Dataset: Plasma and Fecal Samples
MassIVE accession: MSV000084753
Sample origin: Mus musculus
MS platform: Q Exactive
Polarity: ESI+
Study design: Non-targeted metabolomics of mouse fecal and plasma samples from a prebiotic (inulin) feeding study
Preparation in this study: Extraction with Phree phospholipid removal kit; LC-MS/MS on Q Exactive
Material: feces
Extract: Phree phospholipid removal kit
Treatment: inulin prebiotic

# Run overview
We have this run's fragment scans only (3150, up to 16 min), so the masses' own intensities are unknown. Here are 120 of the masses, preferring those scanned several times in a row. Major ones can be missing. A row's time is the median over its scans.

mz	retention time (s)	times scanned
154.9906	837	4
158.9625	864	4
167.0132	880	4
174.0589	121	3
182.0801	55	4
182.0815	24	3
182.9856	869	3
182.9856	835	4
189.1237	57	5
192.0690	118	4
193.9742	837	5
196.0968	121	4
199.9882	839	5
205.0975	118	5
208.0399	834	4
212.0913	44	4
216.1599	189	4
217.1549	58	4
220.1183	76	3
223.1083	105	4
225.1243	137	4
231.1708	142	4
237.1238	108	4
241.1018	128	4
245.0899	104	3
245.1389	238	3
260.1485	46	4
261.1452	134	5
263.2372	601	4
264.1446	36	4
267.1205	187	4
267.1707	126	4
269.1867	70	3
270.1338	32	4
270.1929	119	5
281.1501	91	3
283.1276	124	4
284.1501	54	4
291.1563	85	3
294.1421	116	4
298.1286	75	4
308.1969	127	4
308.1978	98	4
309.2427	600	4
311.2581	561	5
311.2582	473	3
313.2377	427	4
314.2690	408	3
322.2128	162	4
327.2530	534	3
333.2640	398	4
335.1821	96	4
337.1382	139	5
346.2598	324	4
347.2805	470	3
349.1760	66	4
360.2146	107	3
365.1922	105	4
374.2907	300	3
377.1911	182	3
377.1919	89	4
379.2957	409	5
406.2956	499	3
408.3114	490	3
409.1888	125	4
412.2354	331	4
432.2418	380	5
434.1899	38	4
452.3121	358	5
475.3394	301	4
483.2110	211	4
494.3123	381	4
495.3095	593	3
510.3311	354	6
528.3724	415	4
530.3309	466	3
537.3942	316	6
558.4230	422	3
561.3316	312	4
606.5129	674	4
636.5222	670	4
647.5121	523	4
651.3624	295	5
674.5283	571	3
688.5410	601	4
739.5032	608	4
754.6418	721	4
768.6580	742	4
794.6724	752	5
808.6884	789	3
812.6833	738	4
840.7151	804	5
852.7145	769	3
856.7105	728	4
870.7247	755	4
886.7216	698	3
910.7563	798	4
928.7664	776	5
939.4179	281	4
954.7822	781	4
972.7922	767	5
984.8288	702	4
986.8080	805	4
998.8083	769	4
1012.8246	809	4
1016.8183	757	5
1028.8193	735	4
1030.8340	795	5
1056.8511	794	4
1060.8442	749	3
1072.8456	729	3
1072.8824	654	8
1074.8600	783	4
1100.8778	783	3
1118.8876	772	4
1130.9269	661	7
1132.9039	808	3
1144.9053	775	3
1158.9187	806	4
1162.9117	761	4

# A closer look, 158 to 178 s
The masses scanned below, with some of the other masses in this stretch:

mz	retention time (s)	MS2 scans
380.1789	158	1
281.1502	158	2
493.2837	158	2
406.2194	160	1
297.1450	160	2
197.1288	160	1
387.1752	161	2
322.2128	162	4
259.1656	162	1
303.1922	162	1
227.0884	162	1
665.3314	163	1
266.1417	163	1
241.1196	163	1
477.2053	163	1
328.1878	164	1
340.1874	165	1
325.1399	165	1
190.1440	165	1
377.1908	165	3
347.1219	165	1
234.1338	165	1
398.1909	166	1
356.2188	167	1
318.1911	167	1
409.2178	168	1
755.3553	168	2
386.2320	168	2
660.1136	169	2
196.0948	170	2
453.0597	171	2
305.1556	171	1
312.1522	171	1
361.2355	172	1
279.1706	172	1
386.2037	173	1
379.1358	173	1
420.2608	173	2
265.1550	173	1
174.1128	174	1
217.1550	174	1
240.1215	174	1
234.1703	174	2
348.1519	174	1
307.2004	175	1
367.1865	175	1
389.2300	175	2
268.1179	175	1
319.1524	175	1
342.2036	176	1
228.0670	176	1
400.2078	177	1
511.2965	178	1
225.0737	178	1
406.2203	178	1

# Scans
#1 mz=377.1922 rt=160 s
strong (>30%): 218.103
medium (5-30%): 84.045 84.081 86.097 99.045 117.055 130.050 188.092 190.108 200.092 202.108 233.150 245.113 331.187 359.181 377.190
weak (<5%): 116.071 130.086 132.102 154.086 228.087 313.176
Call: Ion C16H29N2O8+, likely [M+H]+ of C16H28N2O8; structure open.
Annotated peaks:
- 84.045: C4H6NO+
- 84.081: C5H10N+
- 86.097: C5H12N+
- 99.045: C5H7O2+
- 117.055: C5H9O3+
- 130.050: C5H8NO3+
- 188.092: C8H14NO4+
- 190.108: C8H16NO4+
- 200.092: C9H14NO4+
- 202.108: C9H16NO4+
- 218.103: C9H16NO5+
- 228.087: C10H14NO5+
- 233.150: C10H21N2O4+
- 245.113: C10H17N2O5+
- 313.176: C15H25N2O5+
- 331.187: C15H27N2O6+
- 359.181: C16H27N2O7+
- 377.190: C16H29N2O8+ (precursor)

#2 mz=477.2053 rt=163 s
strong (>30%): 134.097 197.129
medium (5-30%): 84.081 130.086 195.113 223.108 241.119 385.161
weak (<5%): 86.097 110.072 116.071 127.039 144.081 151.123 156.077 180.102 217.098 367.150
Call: Best ion formula, uncertain: C18H34N2NaO11+. Another ion of the same compound would help confirm this.
Annotated peaks:
- 84.081: C5H10N+
- 130.086: C6H12NO2+
- 134.097: C9H12N+
- 195.113: C10H15N2O2+
- 197.129: C10H17N2O2+
- 223.108: C11H15N2O3+
- 241.119: C11H17N2O4+

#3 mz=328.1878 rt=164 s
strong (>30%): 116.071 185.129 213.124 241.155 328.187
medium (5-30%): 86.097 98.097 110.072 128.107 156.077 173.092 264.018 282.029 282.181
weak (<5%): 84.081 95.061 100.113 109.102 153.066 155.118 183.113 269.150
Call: Best ion formula, uncertain: C15H26N3O5+.
Annotated peaks:
- 84.081: C5H10N+
- 86.097: C5H12N+
- 95.061: C5H7N2+
- 98.097: C6H12N+
- 100.113: C6H14N+
- 109.102: C8H13+
- 110.072: C5H8N3+
- 116.071: C5H10NO2+
- 128.107: C7H14NO+
- 153.066: C7H9N2O2+
- 155.118: C8H15N2O+
- 156.077: C6H10N3O2+
- 173.092: C7H13N2O3+
- 183.113: C9H15N2O2+
- 185.129: C9H17N2O2+
- 213.124: C10H17N2O3+
- 241.155: C12H21N2O3+
- 269.150: C13H21N2O4+
- 282.181: C14H24N3O3+
- 328.187: C15H26N3O5+ (precursor)

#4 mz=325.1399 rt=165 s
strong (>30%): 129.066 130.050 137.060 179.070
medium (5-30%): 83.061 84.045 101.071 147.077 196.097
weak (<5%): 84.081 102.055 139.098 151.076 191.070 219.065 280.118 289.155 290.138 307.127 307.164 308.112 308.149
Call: Ion C15H21N2O6+, likely [M+H]+ of C15H20N2O6; structure open. Likely class: Carboxylic acids and derivatives.
Annotated peaks:
- 83.061: C4H7N2+
- 84.045: C4H6NO+
- 101.071: C4H9N2O+
- 129.066: C5H9N2O2+
- 130.050: C5H8NO3+
- 137.060: C8H9O2+
- 147.077: C5H11N2O3+
- 179.070: C10H11O3+
- 196.097: C10H14NO3+

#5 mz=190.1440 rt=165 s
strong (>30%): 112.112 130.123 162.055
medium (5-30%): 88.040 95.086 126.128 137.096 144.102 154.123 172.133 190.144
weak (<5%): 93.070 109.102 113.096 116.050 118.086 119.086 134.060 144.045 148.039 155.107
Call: Ion C9H20NO3+, likely [M+H]+ of C9H19NO3; structure open. Likely class: Carboxylic acids and derivatives.
Annotated peaks:
- 88.040: C3H6NO2+
- 95.086: C7H11+
- 112.112: C7H14N+
- 126.128: C8H16N+
- 130.123: C7H16NO+
- 137.096: C9H13O+
- 144.102: C7H14NO2+
- 154.123: C9H16NO+
- 172.133: C9H18NO2+
- 190.144: C9H20NO3+ (precursor)
Structure candidates for C9H19NO3 [M+H]+, most likely first:
- CCCCCC(O)C(N)CC(=O)O (in silico) (0.12)
- CCCCC(O)CC(N)CC(=O)O (in silico) (0.05)
- other (0.83)

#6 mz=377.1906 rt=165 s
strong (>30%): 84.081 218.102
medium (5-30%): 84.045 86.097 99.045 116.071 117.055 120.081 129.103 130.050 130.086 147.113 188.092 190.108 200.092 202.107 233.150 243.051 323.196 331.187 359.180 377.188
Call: Ion C16H29N2O8+, likely [M+H]+ of C16H28N2O8; structure open. Likely class: Carboxylic acids and derivatives.
Annotated peaks:
- 84.045: C4H6NO+
- 84.081: C5H10N+
- 86.097: C5H12N+
- 99.045: C5H7O2+
- 116.071: C5H10NO2+
- 117.055: C5H9O3+
- 120.081: C8H10N+
- 129.103: C6H13N2O+
- 130.050: C5H8NO3+
- 130.086: C6H12NO2+
- 147.113: C6H15N2O2+
- 188.092: C8H14NO4+
- 190.108: C8H16NO4+
- 200.092: C9H14NO4+
- 202.107: C9H16NO4+
- 218.102: C9H16NO5+
- 233.150: C10H21N2O4+
- 331.187: C15H27N2O6+

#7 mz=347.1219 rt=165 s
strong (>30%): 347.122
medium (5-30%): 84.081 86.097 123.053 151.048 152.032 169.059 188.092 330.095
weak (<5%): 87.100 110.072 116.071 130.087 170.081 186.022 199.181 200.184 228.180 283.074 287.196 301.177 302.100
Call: Appears at about the same time as scan 4, and the two masses fit one molecule, C15H20N2O6, as [M+H]+ there and [M+Na]+ here. The ion is then C15H20N2NaO6+.
Annotated peaks:
- 84.081: C5H10N+
- 86.097: C5H12N+
- 116.071: C5H10NO2+
- 123.053: C4H8N2NaO+
- 130.087: C6H12NO2+
- 151.048: C5H8N2NaO2+
- 152.032: C5H7NNaO3+
- 169.059: C5H10N2NaO3+
- 170.081: C8H12NO3+
- 188.092: C8H14NO4+
- 302.100: C14H17NNaO5+
- 330.095: C15H17NNaO6+
- 347.122: C15H20N2NaO6+ (precursor)

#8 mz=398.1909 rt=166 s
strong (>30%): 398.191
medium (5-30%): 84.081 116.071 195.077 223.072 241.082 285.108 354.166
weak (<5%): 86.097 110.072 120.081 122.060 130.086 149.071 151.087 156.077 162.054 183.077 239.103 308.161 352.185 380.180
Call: Losses from the precursor: CH2O2 to 352.185. Fragments with one fitting formula: 156.077 C6H10N3O2+, 151.087 C8H11N2O+, 120.081 C8H10N+, 116.071 C5H10NO2+, 86.097 C5H12N+, 84.081 C5H10N+. Tentative formulas, best first: C18H28N3O7+ 0.26.

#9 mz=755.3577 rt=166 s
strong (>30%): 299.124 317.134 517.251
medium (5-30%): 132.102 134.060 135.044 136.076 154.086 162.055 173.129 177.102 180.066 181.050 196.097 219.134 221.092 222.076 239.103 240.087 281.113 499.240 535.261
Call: Formula only (level 4): C31H54N4O17, [M+H]+.
Annotated peaks:
- 132.102: C6H14NO2+
- 134.060: C8H8NO+
- 135.044: C8H7O2+
- 136.076: C8H10NO+
- 154.086: C8H12NO2+
- 162.055: C9H8NO2+
- 173.129: C8H17N2O2+
- 177.102: C10H13N2O+
- 180.066: C9H10NO3+
- 181.050: C9H9O4+
- 196.097: C10H14NO3+
- 219.134: C9H19N2O4+
- 221.092: C11H13N2O3+
- 222.076: C11H12NO4+
- 239.103: C11H15N2O4+
- 240.087: C11H14NO5+
- 281.113: C13H17N2O5+
- 299.124: C13H19N2O6+

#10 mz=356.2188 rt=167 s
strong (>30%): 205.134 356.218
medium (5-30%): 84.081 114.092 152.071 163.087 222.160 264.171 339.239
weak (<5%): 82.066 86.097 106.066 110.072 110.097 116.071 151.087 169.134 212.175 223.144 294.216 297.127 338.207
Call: Best ion formula, uncertain: C17H30N3O5+.
Annotated peaks:
- 84.081: C5H10N+
- 86.097: C5H12N+
- 106.066: C7H8N+
- 110.072: C5H8N3+
- 110.097: C7H12N+
- 114.092: C6H12NO+
- 116.071: C5H10NO2+
- 151.087: C8H11N2O+
- 152.071: C8H10NO2+
- 163.087: C9H11N2O+
- 169.134: C9H17N2O+
- 205.134: C12H17N2O+
- 222.160: C12H20N3O+
- 264.171: C14H22N3O2+
- 338.207: C17H28N3O4+
- 356.218: C17H30N3O5+ (precursor)

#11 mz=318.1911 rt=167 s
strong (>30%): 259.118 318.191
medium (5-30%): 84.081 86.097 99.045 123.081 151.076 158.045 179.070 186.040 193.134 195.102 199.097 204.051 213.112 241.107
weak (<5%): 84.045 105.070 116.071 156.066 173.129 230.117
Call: Best ion formula, uncertain: C15H28NO6+.
Annotated peaks:
- 84.045: C4H6NO+
- 84.081: C5H10N+
- 86.097: C5H12N+
- 99.045: C5H7O2+
- 105.070: C8H9+
- 116.071: C5H10NO2+
- 123.081: C8H11O+
- 151.076: C9H11O2+
- 156.066: C7H10NO3+
- 158.045: C6H8NO4+
- 199.097: C10H15O4+
- 204.051: C7H10NO6+
- 213.112: C11H17O4+
- 230.117: C14H16NO2+
- 241.107: C12H17O5+
- 259.118: C12H19O6+
- 318.191: C15H28NO6+ (precursor)

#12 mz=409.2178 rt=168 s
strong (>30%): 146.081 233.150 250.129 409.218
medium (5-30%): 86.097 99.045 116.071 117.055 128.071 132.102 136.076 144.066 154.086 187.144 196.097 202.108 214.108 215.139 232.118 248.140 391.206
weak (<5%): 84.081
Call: Ion C17H33N2O9+, likely [M+H]+ of C17H32N2O9; structure open.
Annotated peaks:
- 84.081: C5H10N+
- 86.097: C5H12N+
- 99.045: C5H7O2+
- 116.071: C5H10NO2+
- 117.055: C5H9O3+
- 128.071: C6H10NO2+
- 132.102: C6H14NO2+
- 136.076: C8H10NO+
- 144.066: C6H10NO3+
- 146.081: C6H12NO3+
- 154.086: C8H12NO2+
- 187.144: C9H19N2O2+
- 196.097: C10H14NO3+
- 202.108: C9H16NO4+
- 214.108: C10H16NO4+
- 215.139: C10H19N2O3+
- 232.118: C10H18NO5+
- 233.150: C10H21N2O4+
- 250.129: C10H20NO6+
- 409.218: C17H33N2O9+ (precursor)

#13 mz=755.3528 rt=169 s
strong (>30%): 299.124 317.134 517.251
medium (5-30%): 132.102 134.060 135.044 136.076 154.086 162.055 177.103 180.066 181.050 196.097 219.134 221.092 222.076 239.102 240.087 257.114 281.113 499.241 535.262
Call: No annotation.

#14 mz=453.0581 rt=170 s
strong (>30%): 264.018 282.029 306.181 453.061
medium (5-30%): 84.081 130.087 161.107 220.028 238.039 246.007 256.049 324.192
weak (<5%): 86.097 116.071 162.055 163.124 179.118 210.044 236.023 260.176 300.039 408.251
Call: Fragments with one fitting formula: 161.107 C10H13N2+, 130.087 C6H12NO2+, 84.081 C5H10N+.

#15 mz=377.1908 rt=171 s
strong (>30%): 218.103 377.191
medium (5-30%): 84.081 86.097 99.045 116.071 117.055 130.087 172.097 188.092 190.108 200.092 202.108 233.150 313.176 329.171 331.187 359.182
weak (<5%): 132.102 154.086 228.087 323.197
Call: Ion C16H29N2O8+, likely [M+H]+ of C16H28N2O8; structure open.
Annotated peaks:
- 84.081: C5H10N+
- 86.097: C5H12N+
- 99.045: C5H7O2+
- 116.071: C5H10NO2+
- 117.055: C5H9O3+
- 130.087: C6H12NO2+
- 132.102: C6H14NO2+
- 154.086: C8H12NO2+
- 172.097: C8H14NO3+
- 188.092: C8H14NO4+
- 190.108: C8H16NO4+
- 200.092: C9H14NO4+
- 202.108: C9H16NO4+
- 218.103: C9H16NO5+
- 228.087: C10H14NO5+
- 233.150: C10H21N2O4+
- 313.176: C15H25N2O5+
- 329.171: C15H25N2O6+
- 331.187: C15H27N2O6+
- 359.182: C16H27N2O7+
- 377.191: C16H29N2O8+ (precursor)

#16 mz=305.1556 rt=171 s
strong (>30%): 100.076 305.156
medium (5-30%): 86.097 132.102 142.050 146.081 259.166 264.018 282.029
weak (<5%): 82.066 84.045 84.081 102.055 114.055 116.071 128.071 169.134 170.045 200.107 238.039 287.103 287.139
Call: Fragments with one fitting formula: 102.055 C4H8NO2+, 100.076 C5H10NO+, 86.097 C5H12N+, 84.081 C5H10N+, 84.045 C4H6NO+, 82.066 C5H8N+.

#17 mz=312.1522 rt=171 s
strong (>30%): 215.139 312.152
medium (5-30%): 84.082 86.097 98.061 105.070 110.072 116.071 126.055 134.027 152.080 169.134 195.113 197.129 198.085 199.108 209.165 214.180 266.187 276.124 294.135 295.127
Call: Losses from the precursor: NH3 to 295.127. Fragments with one fitting formula: 126.055 C6H8NO2+, 116.071 C5H10NO2+, 105.070 C8H9+, 98.061 C5H8NO+, 86.097 C5H12N+, 84.082 C5H10N+. Tentative formulas, best first: C12H23N3NaO5+ 0.12.

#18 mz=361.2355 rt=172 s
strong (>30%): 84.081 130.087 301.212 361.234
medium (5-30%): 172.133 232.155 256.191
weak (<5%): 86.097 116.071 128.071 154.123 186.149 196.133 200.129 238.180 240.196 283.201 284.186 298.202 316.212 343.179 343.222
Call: Ion C17H33N2O6+, likely [M+H]+ of C17H32N2O6; structure open. Likely class: Carboxylic acids and derivatives.
Annotated peaks:
- 84.081: C5H10N+
- 86.097: C5H12N+
- 116.071: C5H10NO2+
- 130.087: C6H12NO2+
- 154.123: C9H16NO+
- 172.133: C9H18NO2+
- 232.155: C11H22NO4+
- 238.180: C14H24NO2+
- 240.196: C14H26NO2+
- 256.191: C14H26NO3+
- 284.186: C15H26NO4+
- 298.202: C16H28NO4+
- 301.212: C15H29N2O4+
- 316.212: C16H30NO5+
- 361.234: C17H33N2O6+ (precursor)

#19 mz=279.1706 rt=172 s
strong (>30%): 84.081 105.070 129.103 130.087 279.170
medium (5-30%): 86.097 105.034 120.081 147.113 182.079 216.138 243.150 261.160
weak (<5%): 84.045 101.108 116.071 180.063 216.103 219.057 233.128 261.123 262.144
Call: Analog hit: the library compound | NCCCCC(NC(=O)Cc1ccccc1)C(=O)O | [M+H]+ | delta +14.0157 | +CH2. Formula C15H22N2O3, [M+H]+. Most simply one more CH2 (methylated form or homolog), position undetermined. The link is tentative.
Annotated peaks:
- 84.081: C5H10N+
- 101.108: C5H13N2+
- 105.070: C8H9+
- 129.103: C6H13N2O+
- 130.087: C6H12NO2+
- 147.113: C6H15N2O2+
- 216.138: C14H18NO+
- 243.150: C15H19N2O+
- 261.160: C15H21N2O2+
- 262.144: C15H20NO3+
- 279.170: C15H23N2O3+ (precursor)

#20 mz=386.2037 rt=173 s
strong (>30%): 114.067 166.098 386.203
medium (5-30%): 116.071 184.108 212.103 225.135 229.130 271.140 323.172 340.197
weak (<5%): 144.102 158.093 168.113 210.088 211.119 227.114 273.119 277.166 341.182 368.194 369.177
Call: Ion C16H28N5O6+, likely [M+H]+ of C16H27N5O6; structure open. Likely class: Carboxylic acids and derivatives.
Annotated peaks:
- 114.067: C4H8N3O+
- 116.071: C5H10NO2+
- 144.102: C7H14NO2+
- 158.093: C6H12N3O2+
- 166.098: C8H12N3O+
- 168.113: C8H14N3O+
- 184.108: C8H14N3O2+
- 210.088: C9H12N3O3+
- 211.119: C9H15N4O2+
- 212.103: C9H14N3O3+
- 227.114: C9H15N4O3+
- 229.130: C9H17N4O3+
- 271.140: C11H19N4O4+
- 273.119: C10H17N4O5+
- 323.172: C15H23N4O4+
- 341.182: C15H25N4O5+
- 368.194: C16H26N5O5+
- 369.177: C16H25N4O6+
- 386.203: C16H28N5O6+ (precursor)

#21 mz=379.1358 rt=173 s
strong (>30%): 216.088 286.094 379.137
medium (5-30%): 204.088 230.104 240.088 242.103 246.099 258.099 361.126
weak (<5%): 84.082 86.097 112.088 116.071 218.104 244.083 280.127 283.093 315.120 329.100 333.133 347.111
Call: Ion C15H19N6O6+, likely [M+H]+ of C15H18N6O6; structure open.
Annotated peaks:
- 286.094: C13H12N5O3+
- 347.111: C14H15N6O5+
- 361.126: C15H17N6O5+
- 379.137: C15H19N6O6+ (precursor)
Structure candidates for C15H18N6O6 [M+H]+, most likely first:
- COC(=O)NC(C(=O)O)C(O)Cc1c(C)nc2n(C)c3nc[nH]c3c(=O)n12 (in silico) (0.22)
- other (0.78)

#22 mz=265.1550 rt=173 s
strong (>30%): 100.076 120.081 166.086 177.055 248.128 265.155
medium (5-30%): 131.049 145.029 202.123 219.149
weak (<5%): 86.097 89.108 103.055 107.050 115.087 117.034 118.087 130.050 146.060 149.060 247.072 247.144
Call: [M+H]+ of C14H20N2O3; best candidate, uncertain: 2-(5-aminopentanoylamino)-3-phenylpropanoic acid, NCCCCC(=O)NC(Cc1ccccc1)C(=O)O. Likely class: Carboxylic acids and derivatives.
Annotated peaks:
- 100.076: C5H10NO+
- 103.055: C8H7+
- 120.081: C8H10N+
- 131.049: C9H7O+
- 145.029: C9H5O2+
- 149.060: C9H9O2+
- 166.086: C9H12NO2+
- 177.055: C10H9O3+
- 202.123: C13H16NO+
- 219.149: C13H19N2O+
- 248.128: C14H18NO3+
- 265.155: C14H21N2O3+ (precursor)
Structure candidates for C14H20N2O3 [M+H]+, most likely first:
- 2-(5-aminopentanoylamino)-3-phenylpropanoic acid, NCCCCC(=O)NC(Cc1ccccc1)C(=O)O (0.56)
- other (0.44)

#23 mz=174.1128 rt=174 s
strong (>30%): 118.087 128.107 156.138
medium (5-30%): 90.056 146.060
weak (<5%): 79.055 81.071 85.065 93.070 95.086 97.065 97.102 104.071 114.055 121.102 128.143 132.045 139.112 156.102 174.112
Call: Ion C8H16NO3+, likely [M+H]+ of C8H15NO3; structure open. Likely class: Carboxylic acids and derivatives.
Annotated peaks:
- 90.056: C3H8NO2+
- 118.087: C5H12NO2+
- 128.107: C7H14NO+
- 156.102: C8H14NO2+
- 174.112: C8H16NO3+ (precursor)
Structure candidates for C8H15NO3 [M+H]+, most likely first:
- 3-methyl-2-(propanoylamino)butanoic acid, CCC(=O)NC(C(=O)O)C(C)C (0.09)
- 2-(propanoylamino)pentanoic acid, CCCC(NC(=O)CC)C(=O)O (0.04)
- other (0.87)

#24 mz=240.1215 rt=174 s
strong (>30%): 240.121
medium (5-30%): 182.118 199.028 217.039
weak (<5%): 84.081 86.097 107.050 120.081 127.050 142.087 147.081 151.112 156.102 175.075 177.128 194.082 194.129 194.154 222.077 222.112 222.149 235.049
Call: Composition C10H19NNaO4+; not identified further. Another ion of the same compound would help confirm this.

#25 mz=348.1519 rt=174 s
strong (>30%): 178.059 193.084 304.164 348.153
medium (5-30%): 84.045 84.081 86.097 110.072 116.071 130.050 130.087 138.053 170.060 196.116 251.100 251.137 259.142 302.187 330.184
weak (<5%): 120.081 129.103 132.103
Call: Best ion formula, uncertain: C15H23N3NaO5+. Another ion of the same compound would help confirm this.
Annotated peaks:
- 84.045: C4H6NO+
- 84.081: C5H10N+
- 86.097: C5H12N+
- 110.072: C5H8N3+
- 116.071: C5H10NO2+
- 120.081: C8H10N+
- 129.103: C6H13N2O+
- 130.050: C5H8NO3+
- 130.087: C6H12NO2+
- 132.103: C6H14NO2+
- 138.053: C5H9NNaO2+
- 170.060: C11H8NO+
- 178.059: C6H9N3NaO2+
- 193.084: C9H14NaO3+
- 251.100: C10H16N2NaO4+
- 251.137: C11H20N2NaO3+
- 259.142: C13H20N2NaO2+
- 304.164: C14H23N3NaO3+
- 348.153: C15H23N3NaO5+ (precursor)

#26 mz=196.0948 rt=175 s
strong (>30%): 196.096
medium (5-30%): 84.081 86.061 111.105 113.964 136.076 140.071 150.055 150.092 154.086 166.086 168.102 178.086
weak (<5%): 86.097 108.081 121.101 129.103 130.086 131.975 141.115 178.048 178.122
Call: Elutes with scan 23, and the two masses fit one molecule, C8H15NO3, as [M+H]+ there and [M+Na]+ here. That would make the ion C8H15NNaO3+.

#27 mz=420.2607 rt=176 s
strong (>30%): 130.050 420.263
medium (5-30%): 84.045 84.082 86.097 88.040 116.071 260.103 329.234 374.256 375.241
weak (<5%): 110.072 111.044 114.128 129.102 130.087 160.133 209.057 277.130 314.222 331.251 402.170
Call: Losses from the precursor: CH2O2 to 374.256. Fragments with one fitting formula: 130.050 C5H8NO3+, 116.071 C5H10NO2+, 88.040 C3H6NO2+, 86.097 C5H12N+, 84.082 C5H10N+, 84.045 C4H6NO+.

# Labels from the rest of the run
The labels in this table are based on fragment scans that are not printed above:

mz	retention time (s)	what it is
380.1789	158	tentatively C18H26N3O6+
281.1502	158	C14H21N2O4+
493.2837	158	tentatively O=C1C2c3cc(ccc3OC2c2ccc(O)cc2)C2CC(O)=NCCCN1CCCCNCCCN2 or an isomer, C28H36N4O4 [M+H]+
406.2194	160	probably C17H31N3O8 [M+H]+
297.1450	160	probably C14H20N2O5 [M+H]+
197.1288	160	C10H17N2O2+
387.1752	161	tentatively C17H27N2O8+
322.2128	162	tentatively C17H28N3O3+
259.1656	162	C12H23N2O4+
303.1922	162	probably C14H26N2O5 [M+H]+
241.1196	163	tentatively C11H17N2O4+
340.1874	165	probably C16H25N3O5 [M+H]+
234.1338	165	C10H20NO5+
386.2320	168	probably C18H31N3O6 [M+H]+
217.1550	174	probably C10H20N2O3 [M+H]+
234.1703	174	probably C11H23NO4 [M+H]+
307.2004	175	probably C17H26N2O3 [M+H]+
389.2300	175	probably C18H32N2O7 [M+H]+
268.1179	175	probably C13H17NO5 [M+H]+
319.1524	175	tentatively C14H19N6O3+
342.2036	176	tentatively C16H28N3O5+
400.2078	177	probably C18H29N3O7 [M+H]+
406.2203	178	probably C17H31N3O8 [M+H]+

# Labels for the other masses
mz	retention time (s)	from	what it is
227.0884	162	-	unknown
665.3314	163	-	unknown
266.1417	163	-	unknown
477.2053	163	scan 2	tentatively C18H34N2NaO11+
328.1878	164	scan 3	tentatively C15H26N3O5+
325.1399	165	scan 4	probably C15H20N2O6 [M+H]+
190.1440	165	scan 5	probably C9H19NO3 [M+H]+
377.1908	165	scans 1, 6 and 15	probably C16H28N2O8 [M+H]+
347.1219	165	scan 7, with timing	probably [M+Na]+ of the molecule that gives 325.1399 (C15H20N2O6)
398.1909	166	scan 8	unknown
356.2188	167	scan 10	tentatively C17H30N3O5+
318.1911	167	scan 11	tentatively C15H28NO6+
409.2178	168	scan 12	probably C17H32N2O9 [M+H]+
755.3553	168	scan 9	probably C31H54N4O17 [M+H]+
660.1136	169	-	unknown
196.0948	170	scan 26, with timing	probably [M+Na]+ of the molecule that gives 174.1128 (C8H15NO3)
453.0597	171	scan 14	unknown
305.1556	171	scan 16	unknown
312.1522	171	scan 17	unknown
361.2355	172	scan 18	probably C17H32N2O6 [M+H]+
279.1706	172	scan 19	probably C15H22N2O3 [M+H]+
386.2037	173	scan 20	probably C16H27N5O6 [M+H]+
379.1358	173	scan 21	probably C15H18N6O6 [M+H]+
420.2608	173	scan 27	unknown
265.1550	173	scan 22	tentatively 2-(5-aminopentanoylamino)-3-phenylpropanoic acid, C14H20N2O3 [M+H]+
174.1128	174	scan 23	probably C8H15NO3 [M+H]+
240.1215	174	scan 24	probably C10H19NNaO4+
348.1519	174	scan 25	tentatively C15H23N3NaO5+
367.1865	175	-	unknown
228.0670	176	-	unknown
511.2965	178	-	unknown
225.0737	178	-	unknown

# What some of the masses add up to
- At 165 s, 2 masses probably come from one molecule, C15H20N2O6: 325.1399 [M+H]+ and 347.1219 [M+Na]+.
- At 174 s, 2 masses probably come from one molecule, C8H15NO3: 174.1128 [M+H]+ and 196.0948 [M+Na]+.